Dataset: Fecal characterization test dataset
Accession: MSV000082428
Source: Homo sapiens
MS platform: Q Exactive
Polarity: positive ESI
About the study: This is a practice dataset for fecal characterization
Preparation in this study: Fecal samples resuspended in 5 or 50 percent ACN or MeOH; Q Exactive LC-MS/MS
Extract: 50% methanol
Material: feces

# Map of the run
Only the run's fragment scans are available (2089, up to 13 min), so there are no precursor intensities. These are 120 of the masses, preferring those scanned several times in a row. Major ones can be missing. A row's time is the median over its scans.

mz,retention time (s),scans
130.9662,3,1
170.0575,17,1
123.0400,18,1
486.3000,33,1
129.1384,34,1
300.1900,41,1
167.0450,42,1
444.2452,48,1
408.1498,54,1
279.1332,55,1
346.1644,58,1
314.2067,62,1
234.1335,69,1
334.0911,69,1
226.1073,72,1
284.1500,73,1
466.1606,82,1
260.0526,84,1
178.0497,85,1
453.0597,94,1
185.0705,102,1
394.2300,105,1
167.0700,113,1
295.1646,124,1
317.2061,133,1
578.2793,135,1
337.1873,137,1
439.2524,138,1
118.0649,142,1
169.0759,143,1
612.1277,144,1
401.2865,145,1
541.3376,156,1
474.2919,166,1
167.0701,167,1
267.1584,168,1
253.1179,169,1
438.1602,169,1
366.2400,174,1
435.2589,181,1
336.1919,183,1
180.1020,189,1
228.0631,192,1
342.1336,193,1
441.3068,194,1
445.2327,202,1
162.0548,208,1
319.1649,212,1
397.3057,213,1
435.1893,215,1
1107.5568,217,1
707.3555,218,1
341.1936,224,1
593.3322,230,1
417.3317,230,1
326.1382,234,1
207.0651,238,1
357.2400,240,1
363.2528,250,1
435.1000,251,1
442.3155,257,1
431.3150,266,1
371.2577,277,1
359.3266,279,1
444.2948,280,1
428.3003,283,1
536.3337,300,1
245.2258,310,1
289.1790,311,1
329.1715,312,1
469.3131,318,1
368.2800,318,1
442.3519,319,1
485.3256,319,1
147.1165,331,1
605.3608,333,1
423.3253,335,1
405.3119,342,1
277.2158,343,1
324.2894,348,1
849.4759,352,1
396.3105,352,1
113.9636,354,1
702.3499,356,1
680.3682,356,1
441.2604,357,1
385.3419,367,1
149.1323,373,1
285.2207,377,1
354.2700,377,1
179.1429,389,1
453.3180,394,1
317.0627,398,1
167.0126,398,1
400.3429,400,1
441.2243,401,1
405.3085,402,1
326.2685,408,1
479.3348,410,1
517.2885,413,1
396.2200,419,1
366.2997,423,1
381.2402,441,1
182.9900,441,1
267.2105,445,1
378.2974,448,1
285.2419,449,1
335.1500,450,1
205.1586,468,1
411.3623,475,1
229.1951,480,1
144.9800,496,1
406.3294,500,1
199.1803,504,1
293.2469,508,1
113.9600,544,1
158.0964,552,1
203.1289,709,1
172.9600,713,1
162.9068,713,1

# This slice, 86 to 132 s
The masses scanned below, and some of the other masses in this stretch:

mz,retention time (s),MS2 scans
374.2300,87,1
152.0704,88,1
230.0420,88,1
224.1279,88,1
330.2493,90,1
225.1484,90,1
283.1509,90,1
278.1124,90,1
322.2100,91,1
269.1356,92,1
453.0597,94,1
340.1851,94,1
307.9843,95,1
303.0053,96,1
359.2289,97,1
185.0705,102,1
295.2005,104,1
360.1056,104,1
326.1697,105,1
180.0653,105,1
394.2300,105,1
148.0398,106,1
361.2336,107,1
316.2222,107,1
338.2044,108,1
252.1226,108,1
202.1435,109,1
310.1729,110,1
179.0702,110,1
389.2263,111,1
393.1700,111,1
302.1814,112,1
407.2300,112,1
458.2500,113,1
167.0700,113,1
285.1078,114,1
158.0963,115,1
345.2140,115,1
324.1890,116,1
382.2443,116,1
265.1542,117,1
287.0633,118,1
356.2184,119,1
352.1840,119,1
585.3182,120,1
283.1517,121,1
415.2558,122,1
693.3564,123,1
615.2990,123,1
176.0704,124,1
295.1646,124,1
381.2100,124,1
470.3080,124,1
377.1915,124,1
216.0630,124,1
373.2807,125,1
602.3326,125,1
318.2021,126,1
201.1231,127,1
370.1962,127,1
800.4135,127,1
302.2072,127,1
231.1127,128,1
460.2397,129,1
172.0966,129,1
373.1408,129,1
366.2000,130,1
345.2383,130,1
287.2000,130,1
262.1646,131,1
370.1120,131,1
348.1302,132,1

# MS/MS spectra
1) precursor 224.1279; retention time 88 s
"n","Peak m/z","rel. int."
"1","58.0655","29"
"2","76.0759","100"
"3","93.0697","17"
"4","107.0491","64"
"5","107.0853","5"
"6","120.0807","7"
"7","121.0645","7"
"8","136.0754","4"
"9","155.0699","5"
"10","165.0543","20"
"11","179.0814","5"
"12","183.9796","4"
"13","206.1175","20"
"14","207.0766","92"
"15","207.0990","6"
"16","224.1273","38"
The ion is C12H18NO3+. (p = 1.00). Likely class: Phenols.
Peak formulas, by exact mass: m/z 224.1273 C12H18NO3+ (precursor); m/z 206.1175 C12H16NO2+ (loss of H2O); m/z 165.0543 C9H9O3+ (loss of C3H9N); m/z 155.0699 C8H11O3+ (loss of C4H7N); m/z 136.0754 C8H10NO+ (loss of C4H8O2); m/z 121.0645 C8H9O+; m/z 120.0807 C8H10N+; m/z 107.0853 C8H11+; m/z 107.0491 C7H7O+; m/z 93.0697 C7H9+; m/z 76.0759 C3H10NO+; m/z 58.0655 C3H8N+

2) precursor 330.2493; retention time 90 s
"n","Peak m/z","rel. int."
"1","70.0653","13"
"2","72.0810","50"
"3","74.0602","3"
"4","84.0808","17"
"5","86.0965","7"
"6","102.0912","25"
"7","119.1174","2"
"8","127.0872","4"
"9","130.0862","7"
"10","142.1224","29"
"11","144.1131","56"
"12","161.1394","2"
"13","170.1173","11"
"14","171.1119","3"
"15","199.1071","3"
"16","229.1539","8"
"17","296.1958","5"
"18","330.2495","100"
Tentative composition C15H32N5O3+. (p = 0.75). Likely class: Carboxylic acids and derivatives.
Peak formulas, by exact mass: m/z 330.2495 C15H32N5O3+ (precursor); m/z 229.1539 C11H21N2O3+; m/z 199.1071 C9H15N2O3+; m/z 171.1119 C8H15N2O2+; m/z 170.1173 C9H16NO2+; m/z 161.1394 C6H17N4O+; m/z 144.1131 C6H14N3O+; m/z 142.1224 C8H16NO+; m/z 130.0862 C6H12NO2+; m/z 127.0872 C6H11N2O+; m/z 119.1174 C5H15N2O+; m/z 102.0912 C5H12NO+; m/z 86.0965 C5H12N+; m/z 84.0808 C5H10N+; m/z 74.0602 C3H8NO+; m/z 72.0810 C4H10N+; m/z 70.0653 C4H8N+

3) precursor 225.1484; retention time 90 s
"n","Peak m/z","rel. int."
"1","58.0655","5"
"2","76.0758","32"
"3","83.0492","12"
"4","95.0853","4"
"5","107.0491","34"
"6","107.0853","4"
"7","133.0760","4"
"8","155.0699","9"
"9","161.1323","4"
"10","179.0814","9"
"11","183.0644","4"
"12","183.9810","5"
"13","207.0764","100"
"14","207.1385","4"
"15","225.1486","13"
Ion C13H21O3+, likely [M+H]+ of C13H20O3; structure open. Some main peaks are unassigned, so the spectrum may be mixed.

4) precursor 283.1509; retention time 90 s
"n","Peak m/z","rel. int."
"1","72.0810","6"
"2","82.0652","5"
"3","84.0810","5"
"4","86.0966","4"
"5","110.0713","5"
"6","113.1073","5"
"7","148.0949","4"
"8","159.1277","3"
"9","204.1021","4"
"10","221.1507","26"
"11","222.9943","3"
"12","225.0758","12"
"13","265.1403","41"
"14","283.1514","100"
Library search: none. No confident formula. Mass differences fit H2O to 265.1403. Small ions: 113.1073 C6H13N2+, 110.0713 C5H8N3+, 86.0966 C5H12N+, 84.0810 C5H10N+, 82.0652 C5H8N+, 72.0810 C4H10N+.

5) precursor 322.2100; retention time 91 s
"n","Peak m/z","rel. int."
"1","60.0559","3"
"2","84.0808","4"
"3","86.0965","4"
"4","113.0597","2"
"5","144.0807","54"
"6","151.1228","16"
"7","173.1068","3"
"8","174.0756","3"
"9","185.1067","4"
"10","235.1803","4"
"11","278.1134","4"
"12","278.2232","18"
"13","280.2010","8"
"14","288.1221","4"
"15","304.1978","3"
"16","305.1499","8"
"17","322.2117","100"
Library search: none. No confident formula. Mass differences fit C2H2O to 280.2010. Small ions: 173.1068 C11H13N2+, 151.1228 C9H15N2+, 86.0965 C5H12N+, 84.0808 C5H10N+.

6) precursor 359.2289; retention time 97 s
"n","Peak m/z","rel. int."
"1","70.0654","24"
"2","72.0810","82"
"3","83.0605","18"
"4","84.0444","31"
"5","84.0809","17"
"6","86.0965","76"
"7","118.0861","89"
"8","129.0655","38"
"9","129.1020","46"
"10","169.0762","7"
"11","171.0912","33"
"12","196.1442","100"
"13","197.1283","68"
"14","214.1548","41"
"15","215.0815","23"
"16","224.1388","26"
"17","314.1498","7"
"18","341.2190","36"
Ion C16H31N4O5+, likely [M+H]+ of C16H30N4O5; structure open. (p = 0.98).
Peak formulas, by exact mass: m/z 341.2190 C16H29N4O4+ (loss of H2O); m/z 224.1388 C11H18N3O2+; m/z 214.1548 C10H20N3O2+; m/z 197.1283 C10H17N2O2+; m/z 196.1442 C10H18N3O+; m/z 171.0912 C11H11N2+; m/z 169.0762 C11H9N2+; m/z 129.1020 C6H13N2O+; m/z 129.0655 C5H9N2O2+; m/z 118.0861 C5H12NO2+; m/z 86.0965 C5H12N+; m/z 84.0809 C5H10N+; m/z 84.0444 C4H6NO+; m/z 83.0605 C4H7N2+; m/z 72.0810 C4H10N+; m/z 70.0654 C4H8N+
Possible structures for C16H30N4O5 [M+H]+ (probability): Gln-Leu-Val, CC(C)CC(NC(=O)C(N)CCC(N)=O)C(=O)NC(C(=O)O)C(C)C: 0.12; Gln-Ile-Val, CCC(C)C(NC(=O)C(N)CCC(N)=O)C(=O)NC(C(=O)O)C(C)C: 0.08; other: 0.80

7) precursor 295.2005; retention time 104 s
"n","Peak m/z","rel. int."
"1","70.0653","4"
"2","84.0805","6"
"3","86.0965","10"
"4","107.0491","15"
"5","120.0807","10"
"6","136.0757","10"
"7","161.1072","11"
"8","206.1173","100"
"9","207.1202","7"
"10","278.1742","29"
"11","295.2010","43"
The ion is C16H27N2O3+. (p = 0.99).
Peak formulas, by exact mass: m/z 295.2010 C16H27N2O3+ (precursor); m/z 278.1742 C16H24NO3+ (loss of NH3); m/z 206.1173 C12H16NO2+ (loss of C4H11NO); m/z 161.1072 C10H13N2+; m/z 136.0757 C8H10NO+; m/z 120.0807 C8H10N+; m/z 107.0491 C7H7O+; m/z 86.0965 C5H12N+; m/z 84.0805 C5H10N+; m/z 70.0653 C4H8N+

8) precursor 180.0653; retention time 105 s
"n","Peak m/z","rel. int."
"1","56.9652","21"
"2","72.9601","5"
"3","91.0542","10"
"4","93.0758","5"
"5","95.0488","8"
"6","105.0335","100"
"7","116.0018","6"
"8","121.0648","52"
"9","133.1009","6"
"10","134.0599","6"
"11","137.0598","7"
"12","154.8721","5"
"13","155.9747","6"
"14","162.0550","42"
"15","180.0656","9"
Ion C9H10NO3+, likely [M+H]+ of C9H9NO3; structure open. (p = 0.97).
Peak formulas, by exact mass: m/z 180.0656 C9H10NO3+ (precursor); m/z 162.0550 C9H8NO2+ (loss of H2O); m/z 137.0598 C8H9O2+ (loss of HNCO); m/z 134.0599 C8H8NO+ (loss of CH2O2); m/z 121.0648 C8H9O+ (loss of CHNO2); m/z 105.0335 C7H5O+ (loss of C2H5NO2); m/z 95.0488 C6H7O+ (loss of C3H3NO2); m/z 91.0542 C7H7+ (loss of C2H3NO3)
Possible structures for C9H9NO3 [M+H]+ (probability): Hippuric acid, O=C(O)CNC(=O)c1ccccc1: 0.43; other: 0.57

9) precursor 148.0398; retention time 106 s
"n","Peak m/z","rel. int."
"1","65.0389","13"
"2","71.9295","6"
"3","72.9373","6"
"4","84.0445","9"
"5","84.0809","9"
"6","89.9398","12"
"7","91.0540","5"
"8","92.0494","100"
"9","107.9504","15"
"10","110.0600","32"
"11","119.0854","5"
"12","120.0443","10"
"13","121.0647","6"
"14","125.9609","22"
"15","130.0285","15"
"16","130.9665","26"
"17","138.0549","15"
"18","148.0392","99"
The ion is C8H6NO2+. (p = 0.99).
Peak formulas, by exact mass: m/z 148.0392 C8H6NO2+ (precursor); m/z 120.0443 C7H6NO+ (loss of CO); m/z 92.0494 C6H6N+ (loss of C2O2); m/z 65.0389 C5H5+ (loss of C3HNO2)
Possible structures for C8H7NO3 [M+H-H2O]+ (probability): Formylanthranilic acid, O=CNc1ccccc1C(=O)O: 0.24; Isatinic acid, Nc1ccccc1C(=O)C(=O)O: 0.03; other: 0.73

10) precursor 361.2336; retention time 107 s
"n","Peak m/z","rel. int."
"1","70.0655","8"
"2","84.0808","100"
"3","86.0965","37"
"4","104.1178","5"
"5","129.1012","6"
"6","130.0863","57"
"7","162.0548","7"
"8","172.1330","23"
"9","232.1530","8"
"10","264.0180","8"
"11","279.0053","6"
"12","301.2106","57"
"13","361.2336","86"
Ion C17H33N2O6+, likely [M+H]+ of C17H32N2O6; structure open. (p = 0.94). Likely class: Carboxylic acids and derivatives.
Peak formulas, by exact mass: m/z 361.2336 C17H33N2O6+ (precursor); m/z 172.1330 C9H18NO2+; m/z 162.0548 C9H8NO2+; m/z 130.0863 C6H12NO2+; m/z 86.0965 C5H12N+; m/z 84.0808 C5H10N+; m/z 70.0655 C4H8N+

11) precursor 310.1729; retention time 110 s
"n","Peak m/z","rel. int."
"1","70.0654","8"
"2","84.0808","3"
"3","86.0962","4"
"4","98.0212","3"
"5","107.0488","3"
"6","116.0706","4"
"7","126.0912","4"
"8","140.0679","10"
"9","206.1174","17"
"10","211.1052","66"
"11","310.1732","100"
Ion C13H25N3NaO4+, likely [M+Na]+ of C13H25N3O4; structure open. (p = 0.95). Likely class: Polypeptides.
Peak formulas, by exact mass: m/z 310.1732 C13H25N3NaO4+ (precursor); m/z 211.1052 C8H16N2NaO3+ (loss of C5H9NO); m/z 206.1174 C12H16NO2+; m/z 140.0679 C5H11NNaO2+; m/z 126.0912 C7H12NO+; m/z 116.0706 C5H10NO2+; m/z 107.0488 C7H7O+; m/z 98.0212 C2H5NNaO2+; m/z 86.0962 C5H12N+; m/z 84.0808 C5H10N+; m/z 70.0654 C4H8N+

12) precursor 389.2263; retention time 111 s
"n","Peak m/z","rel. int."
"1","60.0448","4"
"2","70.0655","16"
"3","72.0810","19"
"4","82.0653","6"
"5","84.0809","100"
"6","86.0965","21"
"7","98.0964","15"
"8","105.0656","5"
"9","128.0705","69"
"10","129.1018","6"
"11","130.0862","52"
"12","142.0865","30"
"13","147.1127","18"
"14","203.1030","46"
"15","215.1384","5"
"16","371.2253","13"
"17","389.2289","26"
Ion C18H33N2O7+, likely [M+H]+ of C18H32N2O7; structure open. (p = 0.94). Likely class: Carboxylic acids and derivatives.
Peak formulas, by exact mass: m/z 389.2289 C18H33N2O7+ (precursor); m/z 215.1384 C10H19N2O3+; m/z 203.1030 C8H15N2O4+; m/z 147.1127 C6H15N2O2+; m/z 142.0865 C7H12NO2+; m/z 130.0862 C6H12NO2+; m/z 129.1018 C6H13N2O+; m/z 128.0705 C6H10NO2+; m/z 105.0656 C3H9N2O2+; m/z 98.0964 C6H12N+; m/z 86.0965 C5H12N+; m/z 84.0809 C5H10N+; m/z 82.0653 C5H8N+; m/z 72.0810 C4H10N+; m/z 70.0655 C4H8N+; m/z 60.0448 C2H6NO+

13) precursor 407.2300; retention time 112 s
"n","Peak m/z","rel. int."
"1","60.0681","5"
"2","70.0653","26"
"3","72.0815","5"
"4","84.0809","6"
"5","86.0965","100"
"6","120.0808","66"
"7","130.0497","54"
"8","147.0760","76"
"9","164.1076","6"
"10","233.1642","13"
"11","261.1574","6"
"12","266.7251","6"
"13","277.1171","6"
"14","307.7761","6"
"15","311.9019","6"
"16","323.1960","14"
Tentatively Leu-Phe-Gln, CC(C)CC(N)C(=O)NC(Cc1ccccc1)C(=O)NC(CCC(N)=O)C(=O)O or a related isomer (C20H30N4O5, [M+H]+). (p = 0.53). Likely class: Polypeptides.
Peak formulas, by exact mass: m/z 323.1960 C17H27N2O4+ (loss of C3H4N2O); m/z 233.1642 C14H21N2O+; m/z 164.1076 C10H14NO+; m/z 147.0760 C5H11N2O3+; m/z 130.0497 C5H8NO3+; m/z 120.0808 C8H10N+; m/z 86.0965 C5H12N+; m/z 84.0809 C5H10N+; m/z 72.0815 C4H10N+; m/z 70.0653 C4H8N+
Possible structures for C20H30N4O5 [M+H]+ (probability): Leu-Phe-Gln, CC(C)CC(N)C(=O)NC(Cc1ccccc1)C(=O)NC(CCC(N)=O)C(=O)O: 0.21; Ile-Phe-Gln, CCC(C)C(N)C(=O)NC(Cc1ccccc1)C(=O)NC(CCC(N)=O)C(=O)O: 0.18; other: 0.61

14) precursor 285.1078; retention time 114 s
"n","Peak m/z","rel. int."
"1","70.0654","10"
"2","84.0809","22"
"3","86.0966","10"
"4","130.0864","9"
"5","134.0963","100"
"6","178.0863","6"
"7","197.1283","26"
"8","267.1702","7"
Formula C12H16N2O6 ([M+H]+), rings plus double bonds: 6. No structure assigned.
Peak formulas, by exact mass: m/z 197.1283 C10H17N2O2+ (loss of C2O4); m/z 178.0863 C10H12NO2+; m/z 134.0963 C9H12N+; m/z 130.0864 C6H12NO2+; m/z 86.0966 C5H12N+; m/z 84.0809 C5H10N+; m/z 70.0654 C4H8N+

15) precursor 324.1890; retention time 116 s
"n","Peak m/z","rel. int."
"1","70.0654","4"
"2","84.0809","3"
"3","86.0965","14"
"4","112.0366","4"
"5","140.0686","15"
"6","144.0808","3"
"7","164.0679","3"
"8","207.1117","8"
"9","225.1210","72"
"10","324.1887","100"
Ion C14H27N3NaO4+, likely [M+Na]+ of C14H27N3O4; structure open. (p = 0.96).
Peak formulas, by exact mass: m/z 324.1887 C14H27N3NaO4+ (precursor); m/z 225.1210 C9H18N2NaO3+ (loss of C5H9NO); m/z 164.0679 C7H11NNaO2+; m/z 144.0808 C10H10N+; m/z 140.0686 C5H11NNaO2+; m/z 112.0366 C3H7NNaO2+; m/z 86.0965 C5H12N+; m/z 84.0809 C5H10N+; m/z 70.0654 C4H8N+
Possible structures for C14H27N3O4 [M+Na]+ (probability): Leu-Ala-Val, CC(C)CC(N)C(=O)NC(C)C(=O)NC(C(=O)O)C(C)C: 0.08; Ile-Ala-Val, CCC(C)C(N)C(=O)NC(C)C(=O)NC(C(=O)O)C(C)C: 0.07; Ala-Leu-Val, CC(C)CC(NC(=O)C(C)N)C(=O)NC(C(=O)O)C(C)C: 0.06; Ala-Ile-Val, CCC(C)C(NC(=O)C(C)N)C(=O)NC(C(=O)O)C(C)C: 0.05; other: 0.74

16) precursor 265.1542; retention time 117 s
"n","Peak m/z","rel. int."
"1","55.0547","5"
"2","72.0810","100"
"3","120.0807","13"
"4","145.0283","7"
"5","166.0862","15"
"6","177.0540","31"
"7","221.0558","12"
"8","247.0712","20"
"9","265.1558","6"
C14H20N2O3, seen as [M+H]+; assigned to Feruloylputrescine, COc1cc(C=CC(=O)NCCCCN)ccc1O. (p = 0.90). Likely class: Cinnamic acids and derivatives.
Peak formulas, by exact mass: m/z 265.1558 C14H21N2O3+ (precursor); m/z 177.0540 C10H9O3+ feruloyl acylium; m/z 166.0862 C9H12NO2+ (loss of C5H9NO); m/z 145.0283 C9H5O2+; m/z 120.0807 C8H10N+; m/z 72.0810 C4H10N+; m/z 55.0547 C4H7+
Possible structures for C14H20N2O3 [M+H]+ (probability): Feruloylputrescine, COc1cc(C=CC(=O)NCCCCN)ccc1O: 0.90; other: 0.10

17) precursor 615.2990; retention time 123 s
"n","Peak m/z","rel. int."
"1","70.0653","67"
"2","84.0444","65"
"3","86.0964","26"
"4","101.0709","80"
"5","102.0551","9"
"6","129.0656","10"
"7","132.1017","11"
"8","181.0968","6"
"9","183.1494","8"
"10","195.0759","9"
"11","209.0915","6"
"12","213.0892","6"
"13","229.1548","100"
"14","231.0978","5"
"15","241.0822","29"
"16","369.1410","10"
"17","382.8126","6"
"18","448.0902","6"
Ion C26H43N6O11+, likely [M+H]+ of C26H42N6O11; structure open. (p = 0.92).
Peak formulas, by exact mass: m/z 369.1410 C15H21N4O7+; m/z 241.0822 C10H13N2O5+; m/z 231.0978 C9H15N2O5+; m/z 229.1548 C11H21N2O3+; m/z 209.0915 C10H13N2O3+; m/z 195.0759 C9H11N2O3+; m/z 183.1494 C10H19N2O+; m/z 181.0968 C9H13N2O2+; m/z 132.1017 C6H14NO2+; m/z 129.0656 C5H9N2O2+; m/z 102.0551 C4H8NO2+; m/z 101.0709 C4H9N2O+; m/z 86.0964 C5H12N+; m/z 84.0444 C4H6NO+; m/z 70.0653 C4H8N+

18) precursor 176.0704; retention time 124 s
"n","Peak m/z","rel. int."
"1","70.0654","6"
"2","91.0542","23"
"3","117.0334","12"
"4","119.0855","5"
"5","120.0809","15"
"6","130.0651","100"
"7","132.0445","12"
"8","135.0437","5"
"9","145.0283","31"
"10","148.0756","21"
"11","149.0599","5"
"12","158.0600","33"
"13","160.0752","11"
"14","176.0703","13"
The ion is C10H10NO2+. (p = 1.00).
Peak formulas, by exact mass: m/z 176.0703 C10H10NO2+ (precursor); m/z 158.0600 C10H8NO+ (loss of H2O); m/z 149.0599 C9H9O2+ (loss of HCN); m/z 148.0756 C9H10NO+ (loss of CO); m/z 145.0283 C9H5O2+ (loss of CH5N); m/z 135.0437 C8H7O2+ (loss of C2H3N); m/z 132.0445 C8H6NO+ (loss of C2H4O); m/z 130.0651 C9H8N+ (loss of CH2O2); m/z 120.0809 C8H10N+ (loss of C2O2); m/z 117.0334 C8H5O+ (loss of C2H5NO); m/z 91.0542 C7H7+ (loss of C3H3NO2)

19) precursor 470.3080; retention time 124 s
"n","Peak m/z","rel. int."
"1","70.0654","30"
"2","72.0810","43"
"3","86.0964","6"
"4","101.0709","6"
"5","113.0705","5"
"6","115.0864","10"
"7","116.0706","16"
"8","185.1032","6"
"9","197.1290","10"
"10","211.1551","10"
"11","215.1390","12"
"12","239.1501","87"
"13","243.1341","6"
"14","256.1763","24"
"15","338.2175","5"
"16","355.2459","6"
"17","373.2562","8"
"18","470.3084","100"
Ion C21H40N7O5+, likely [M+H]+ of C21H39N7O5; structure open. (p = 0.96). Likely class: Polypeptides.
Peak formulas, by exact mass: m/z 470.3084 C21H40N7O5+ (precursor); m/z 373.2562 C16H33N6O4+ (loss of C5H7NO); m/z 355.2459 C16H31N6O3+; m/z 338.2175 C16H28N5O3+; m/z 256.1763 C11H22N5O2+; m/z 243.1341 C11H19N2O4+; m/z 239.1501 C11H19N4O2+; m/z 215.1390 C10H19N2O3+; m/z 211.1551 C10H19N4O+; m/z 197.1290 C10H17N2O2+; m/z 185.1032 C7H13N4O2+; m/z 116.0706 C5H10NO2+; m/z 115.0864 C5H11N2O+; m/z 113.0705 C5H9N2O+; m/z 101.0709 C4H9N2O+; m/z 86.0964 C5H12N+; m/z 72.0810 C4H10N+; m/z 70.0654 C4H8N+
Possible structures for C21H39N7O5 [M+H]+ (probability): CC(C)C(N)C(=O)NC(CCCNC(=N)N)C(=O)NC(C(=O)N1CCCC1C(=O)O)C(C)C (in silico): 0.15; other: 0.85

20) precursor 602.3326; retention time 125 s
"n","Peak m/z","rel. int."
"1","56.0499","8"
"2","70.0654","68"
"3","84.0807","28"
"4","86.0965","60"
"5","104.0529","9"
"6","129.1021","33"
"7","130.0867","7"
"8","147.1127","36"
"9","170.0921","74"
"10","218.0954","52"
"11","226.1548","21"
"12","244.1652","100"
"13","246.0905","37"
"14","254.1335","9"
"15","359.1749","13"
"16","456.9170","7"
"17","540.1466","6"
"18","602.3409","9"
Ion C26H48N7O7S+, likely [M+H]+ of C26H47N7O7S; structure open. (p = 0.99). Likely class: Polypeptides.
Peak formulas, by exact mass: m/z 359.1749 C15H27N4O4S+; m/z 244.1652 C11H22N3O3+; m/z 226.1548 C11H20N3O2+; m/z 170.0921 C7H12N3O2+; m/z 147.1127 C6H15N2O2+; m/z 130.0867 C6H12NO2+; m/z 129.1021 C6H13N2O+; m/z 104.0529 C4H10NS+; m/z 86.0965 C5H12N+; m/z 84.0807 C5H10N+; m/z 70.0654 C4H8N+; m/z 56.0499 C3H6N+

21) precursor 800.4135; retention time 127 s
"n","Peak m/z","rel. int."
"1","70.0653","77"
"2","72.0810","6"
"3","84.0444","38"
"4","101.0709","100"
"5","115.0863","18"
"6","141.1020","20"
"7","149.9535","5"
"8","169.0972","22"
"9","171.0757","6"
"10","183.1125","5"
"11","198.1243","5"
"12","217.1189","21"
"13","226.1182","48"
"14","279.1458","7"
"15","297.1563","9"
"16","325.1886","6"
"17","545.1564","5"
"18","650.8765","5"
Tentative composition C34H58N9O13+. (p = 0.59).
Peak formulas, by exact mass: m/z 325.1886 C16H21N8+; m/z 279.1458 C13H19N4O3+; m/z 226.1182 C10H16N3O3+; m/z 198.1243 C9H16N3O2+; m/z 183.1125 C9H15N2O2+; m/z 171.0757 C7H11N2O3+; m/z 169.0972 C8H13N2O2+; m/z 141.1020 C7H13N2O+; m/z 115.0863 C5H11N2O+; m/z 101.0709 C4H9N2O+; m/z 84.0444 C4H6NO+; m/z 72.0810 C4H10N+; m/z 70.0653 C4H8N+

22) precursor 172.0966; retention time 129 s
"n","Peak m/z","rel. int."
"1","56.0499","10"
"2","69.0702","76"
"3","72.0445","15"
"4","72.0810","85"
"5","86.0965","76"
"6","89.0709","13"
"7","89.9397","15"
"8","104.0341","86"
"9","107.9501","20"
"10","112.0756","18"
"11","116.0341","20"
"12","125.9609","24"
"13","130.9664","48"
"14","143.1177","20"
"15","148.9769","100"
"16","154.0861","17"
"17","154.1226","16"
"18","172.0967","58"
The ion is C8H14NO3+. (p = 0.99).
Peak formulas, by exact mass: m/z 172.0967 C8H14NO3+ (precursor); m/z 154.0861 C8H12NO2+ (loss of H2O); m/z 116.0341 C4H6NO3+ (loss of C4H8); m/z 112.0756 C6H10NO+ (loss of C2H4O2); m/z 104.0341 C3H6NO3+ (loss of C5H8); m/z 86.0965 C5H12N+ (loss of C3H2O3); m/z 72.0810 C4H10N+; m/z 72.0445 C3H6NO+; m/z 69.0702 C5H9+; m/z 56.0499 C3H6N+

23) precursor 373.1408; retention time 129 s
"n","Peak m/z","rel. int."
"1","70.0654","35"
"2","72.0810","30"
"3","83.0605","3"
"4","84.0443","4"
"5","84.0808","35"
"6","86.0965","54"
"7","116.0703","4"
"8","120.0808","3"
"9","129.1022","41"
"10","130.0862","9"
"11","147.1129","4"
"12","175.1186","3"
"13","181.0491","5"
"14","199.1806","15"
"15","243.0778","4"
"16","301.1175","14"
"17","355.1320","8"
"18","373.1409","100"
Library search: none. No confident formula. Small ions: 147.1129 C6H15N2O2+, 130.0862 C6H12NO2+, 129.1022 C6H13N2O+, 120.0808 C8H10N+, 116.0703 C5H10NO2+, 86.0965 C5H12N+, 84.0808 C5H10N+, 84.0443 C4H6NO+, 72.0810 C4H10N+, 70.0654 C4H8N+. Often a marker: 86.0965 (leucine or isoleucine immonium), 84.0808 (lysine or pipecolate immonium), 70.0654 (proline immonium); isomers are possible.

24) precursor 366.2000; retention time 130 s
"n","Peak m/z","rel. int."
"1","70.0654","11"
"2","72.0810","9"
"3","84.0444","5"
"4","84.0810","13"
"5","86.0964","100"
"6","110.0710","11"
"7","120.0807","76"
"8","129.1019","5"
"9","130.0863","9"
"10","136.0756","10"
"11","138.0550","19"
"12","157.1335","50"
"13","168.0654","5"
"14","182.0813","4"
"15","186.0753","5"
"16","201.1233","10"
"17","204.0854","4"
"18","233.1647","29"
Ion C18H28N3O5+, likely [M+H]+ of C18H27N3O5; structure open. (p = 0.98). Likely class: Polypeptides.
Peak formulas, by exact mass: m/z 233.1647 C14H21N2O+; m/z 201.1233 C9H17N2O3+; m/z 186.0753 C8H12NO4+; m/z 182.0813 C9H12NO3+; m/z 168.0654 C8H10NO3+; m/z 157.1335 C8H17N2O+; m/z 138.0550 C7H8NO2+; m/z 136.0756 C8H10NO+; m/z 130.0863 C6H12NO2+; m/z 129.1019 C6H13N2O+; m/z 120.0807 C8H10N+; m/z 110.0710 C5H8N3+; m/z 86.0964 C5H12N+; m/z 84.0810 C5H10N+; m/z 84.0444 C4H6NO+; m/z 72.0810 C4H10N+; m/z 70.0654 C4H8N+
Possible structures for C18H27N3O5 [M+H]+ (probability): Leu-Phe-Ser, CC(C)CC(N)C(=O)NC(Cc1ccccc1)C(=O)NC(CO)C(=O)O: 0.14; Phe-Leu-Ser, CC(C)CC(NC(=O)C(N)Cc1ccccc1)C(=O)NC(CO)C(=O)O: 0.03; other: 0.83

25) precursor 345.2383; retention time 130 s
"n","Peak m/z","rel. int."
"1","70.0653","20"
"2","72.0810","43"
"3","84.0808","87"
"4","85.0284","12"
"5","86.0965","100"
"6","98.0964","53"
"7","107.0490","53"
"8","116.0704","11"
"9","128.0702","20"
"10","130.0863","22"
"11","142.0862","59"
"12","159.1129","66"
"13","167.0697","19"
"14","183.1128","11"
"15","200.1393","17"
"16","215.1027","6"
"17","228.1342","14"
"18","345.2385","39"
Tentative composition C17H33N2O5+. This spectrum alone may not be enough to confirm it. (p = 0.57).
Peak formulas, by exact mass: m/z 345.2385 C17H33N2O5+ (precursor); m/z 215.1027 C9H15N2O4+; m/z 183.1128 C9H15N2O2+; m/z 167.0697 C9H11O3+; m/z 159.1129 C7H15N2O2+; m/z 142.0862 C7H12NO2+; m/z 130.0863 C6H12NO2+; m/z 128.0702 C6H10NO2+; m/z 116.0704 C5H10NO2+; m/z 107.0490 C7H7O+; m/z 98.0964 C6H12N+; m/z 86.0965 C5H12N+; m/z 85.0284 C4H5O2+; m/z 84.0808 C5H10N+; m/z 72.0810 C4H10N+; m/z 70.0653 C4H8N+

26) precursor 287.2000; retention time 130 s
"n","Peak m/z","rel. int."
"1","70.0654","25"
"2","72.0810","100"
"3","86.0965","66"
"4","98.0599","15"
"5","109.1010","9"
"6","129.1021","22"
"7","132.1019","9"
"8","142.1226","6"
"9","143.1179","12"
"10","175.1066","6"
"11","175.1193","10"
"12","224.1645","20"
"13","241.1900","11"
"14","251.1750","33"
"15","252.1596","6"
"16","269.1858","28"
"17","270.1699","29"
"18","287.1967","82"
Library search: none. No confident formula. Small ions: 109.1010 C8H13+, 86.0965 C5H12N+, 72.0810 C4H10N+, 70.0654 C4H8N+. Often a marker: 86.0965 (leucine or isoleucine immonium), 70.0654 (proline immonium); isomers are possible.

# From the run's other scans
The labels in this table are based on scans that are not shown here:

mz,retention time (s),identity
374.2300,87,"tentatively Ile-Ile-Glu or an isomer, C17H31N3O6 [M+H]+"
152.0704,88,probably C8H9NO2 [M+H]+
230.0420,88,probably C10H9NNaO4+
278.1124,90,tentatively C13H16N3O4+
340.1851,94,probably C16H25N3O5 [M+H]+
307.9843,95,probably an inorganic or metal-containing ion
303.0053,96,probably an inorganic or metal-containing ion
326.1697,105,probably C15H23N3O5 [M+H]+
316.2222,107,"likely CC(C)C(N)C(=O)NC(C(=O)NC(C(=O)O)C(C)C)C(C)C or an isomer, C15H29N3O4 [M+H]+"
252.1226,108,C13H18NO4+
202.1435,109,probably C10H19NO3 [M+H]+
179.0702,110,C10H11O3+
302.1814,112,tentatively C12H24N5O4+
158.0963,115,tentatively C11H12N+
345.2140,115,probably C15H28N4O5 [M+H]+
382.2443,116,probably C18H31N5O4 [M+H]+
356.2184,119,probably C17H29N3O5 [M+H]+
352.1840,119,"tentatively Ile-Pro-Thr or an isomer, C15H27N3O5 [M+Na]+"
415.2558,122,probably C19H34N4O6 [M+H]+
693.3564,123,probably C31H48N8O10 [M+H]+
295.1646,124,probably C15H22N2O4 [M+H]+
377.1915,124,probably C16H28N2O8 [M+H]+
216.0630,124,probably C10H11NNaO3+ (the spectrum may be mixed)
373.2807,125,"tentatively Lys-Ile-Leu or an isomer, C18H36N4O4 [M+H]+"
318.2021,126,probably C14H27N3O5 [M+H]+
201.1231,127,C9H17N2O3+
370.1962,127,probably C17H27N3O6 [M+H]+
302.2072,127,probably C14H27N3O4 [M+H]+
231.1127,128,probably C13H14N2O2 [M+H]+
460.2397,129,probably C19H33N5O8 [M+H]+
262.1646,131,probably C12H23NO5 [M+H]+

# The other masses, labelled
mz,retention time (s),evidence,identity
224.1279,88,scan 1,C12H18NO3+
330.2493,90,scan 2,tentatively C15H32N5O3+
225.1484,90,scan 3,probably C13H20O3 [M+H]+ (the spectrum may be mixed)
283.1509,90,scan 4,not assigned
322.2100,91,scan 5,not assigned
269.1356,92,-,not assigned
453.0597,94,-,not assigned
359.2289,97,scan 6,probably C16H30N4O5 [M+H]+
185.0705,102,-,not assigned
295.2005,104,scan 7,C16H27N2O3+
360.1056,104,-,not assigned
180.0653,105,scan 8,probably C9H9NO3 [M+H]+
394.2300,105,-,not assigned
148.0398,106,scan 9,C8H6NO2+
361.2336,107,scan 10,probably C17H32N2O6 [M+H]+
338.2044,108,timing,probably [M+Na]+ of the molecule that gives 316.2222 (likely CC(C)C(N)C(=O)NC(C(=O)NC(C(=O)O)C(C)C)C(C)C or an isomer)
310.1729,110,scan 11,probably C13H25N3O4 [M+Na]+
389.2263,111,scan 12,probably C18H32N2O7 [M+H]+
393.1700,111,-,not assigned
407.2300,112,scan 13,"tentatively Leu-Phe-Gln or an isomer, C20H30N4O5 [M+H]+"
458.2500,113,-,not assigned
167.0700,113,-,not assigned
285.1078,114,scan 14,probably C12H16N2O6 [M+H]+
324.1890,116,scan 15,probably C14H27N3O4 [M+Na]+
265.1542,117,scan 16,"Feruloylputrescine, C14H20N2O3 [M+H]+"
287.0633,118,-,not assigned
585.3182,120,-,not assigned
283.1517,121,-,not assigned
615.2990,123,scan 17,probably C26H42N6O11 [M+H]+
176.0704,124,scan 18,C10H10NO2+
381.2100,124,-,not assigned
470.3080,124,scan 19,probably C21H39N7O5 [M+H]+
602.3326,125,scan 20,probably C26H47N7O7S [M+H]+
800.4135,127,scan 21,tentatively C34H58N9O13+
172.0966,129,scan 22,C8H14NO3+
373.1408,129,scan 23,not assigned
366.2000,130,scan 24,probably C18H27N3O5 [M+H]+
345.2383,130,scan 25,tentatively C17H33N2O5+
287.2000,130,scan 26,not assigned
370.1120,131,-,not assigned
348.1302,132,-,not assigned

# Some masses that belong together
- At 107 s, 2 masses probably come from one molecule, likely CC(C)C(N)C(=O)NC(C(=O)NC(C(=O)O)C(C)C)C(C)C or an isomer (C15H29N3O4): 316.2222 [M+H]+ and 338.2044 [M+Na]+.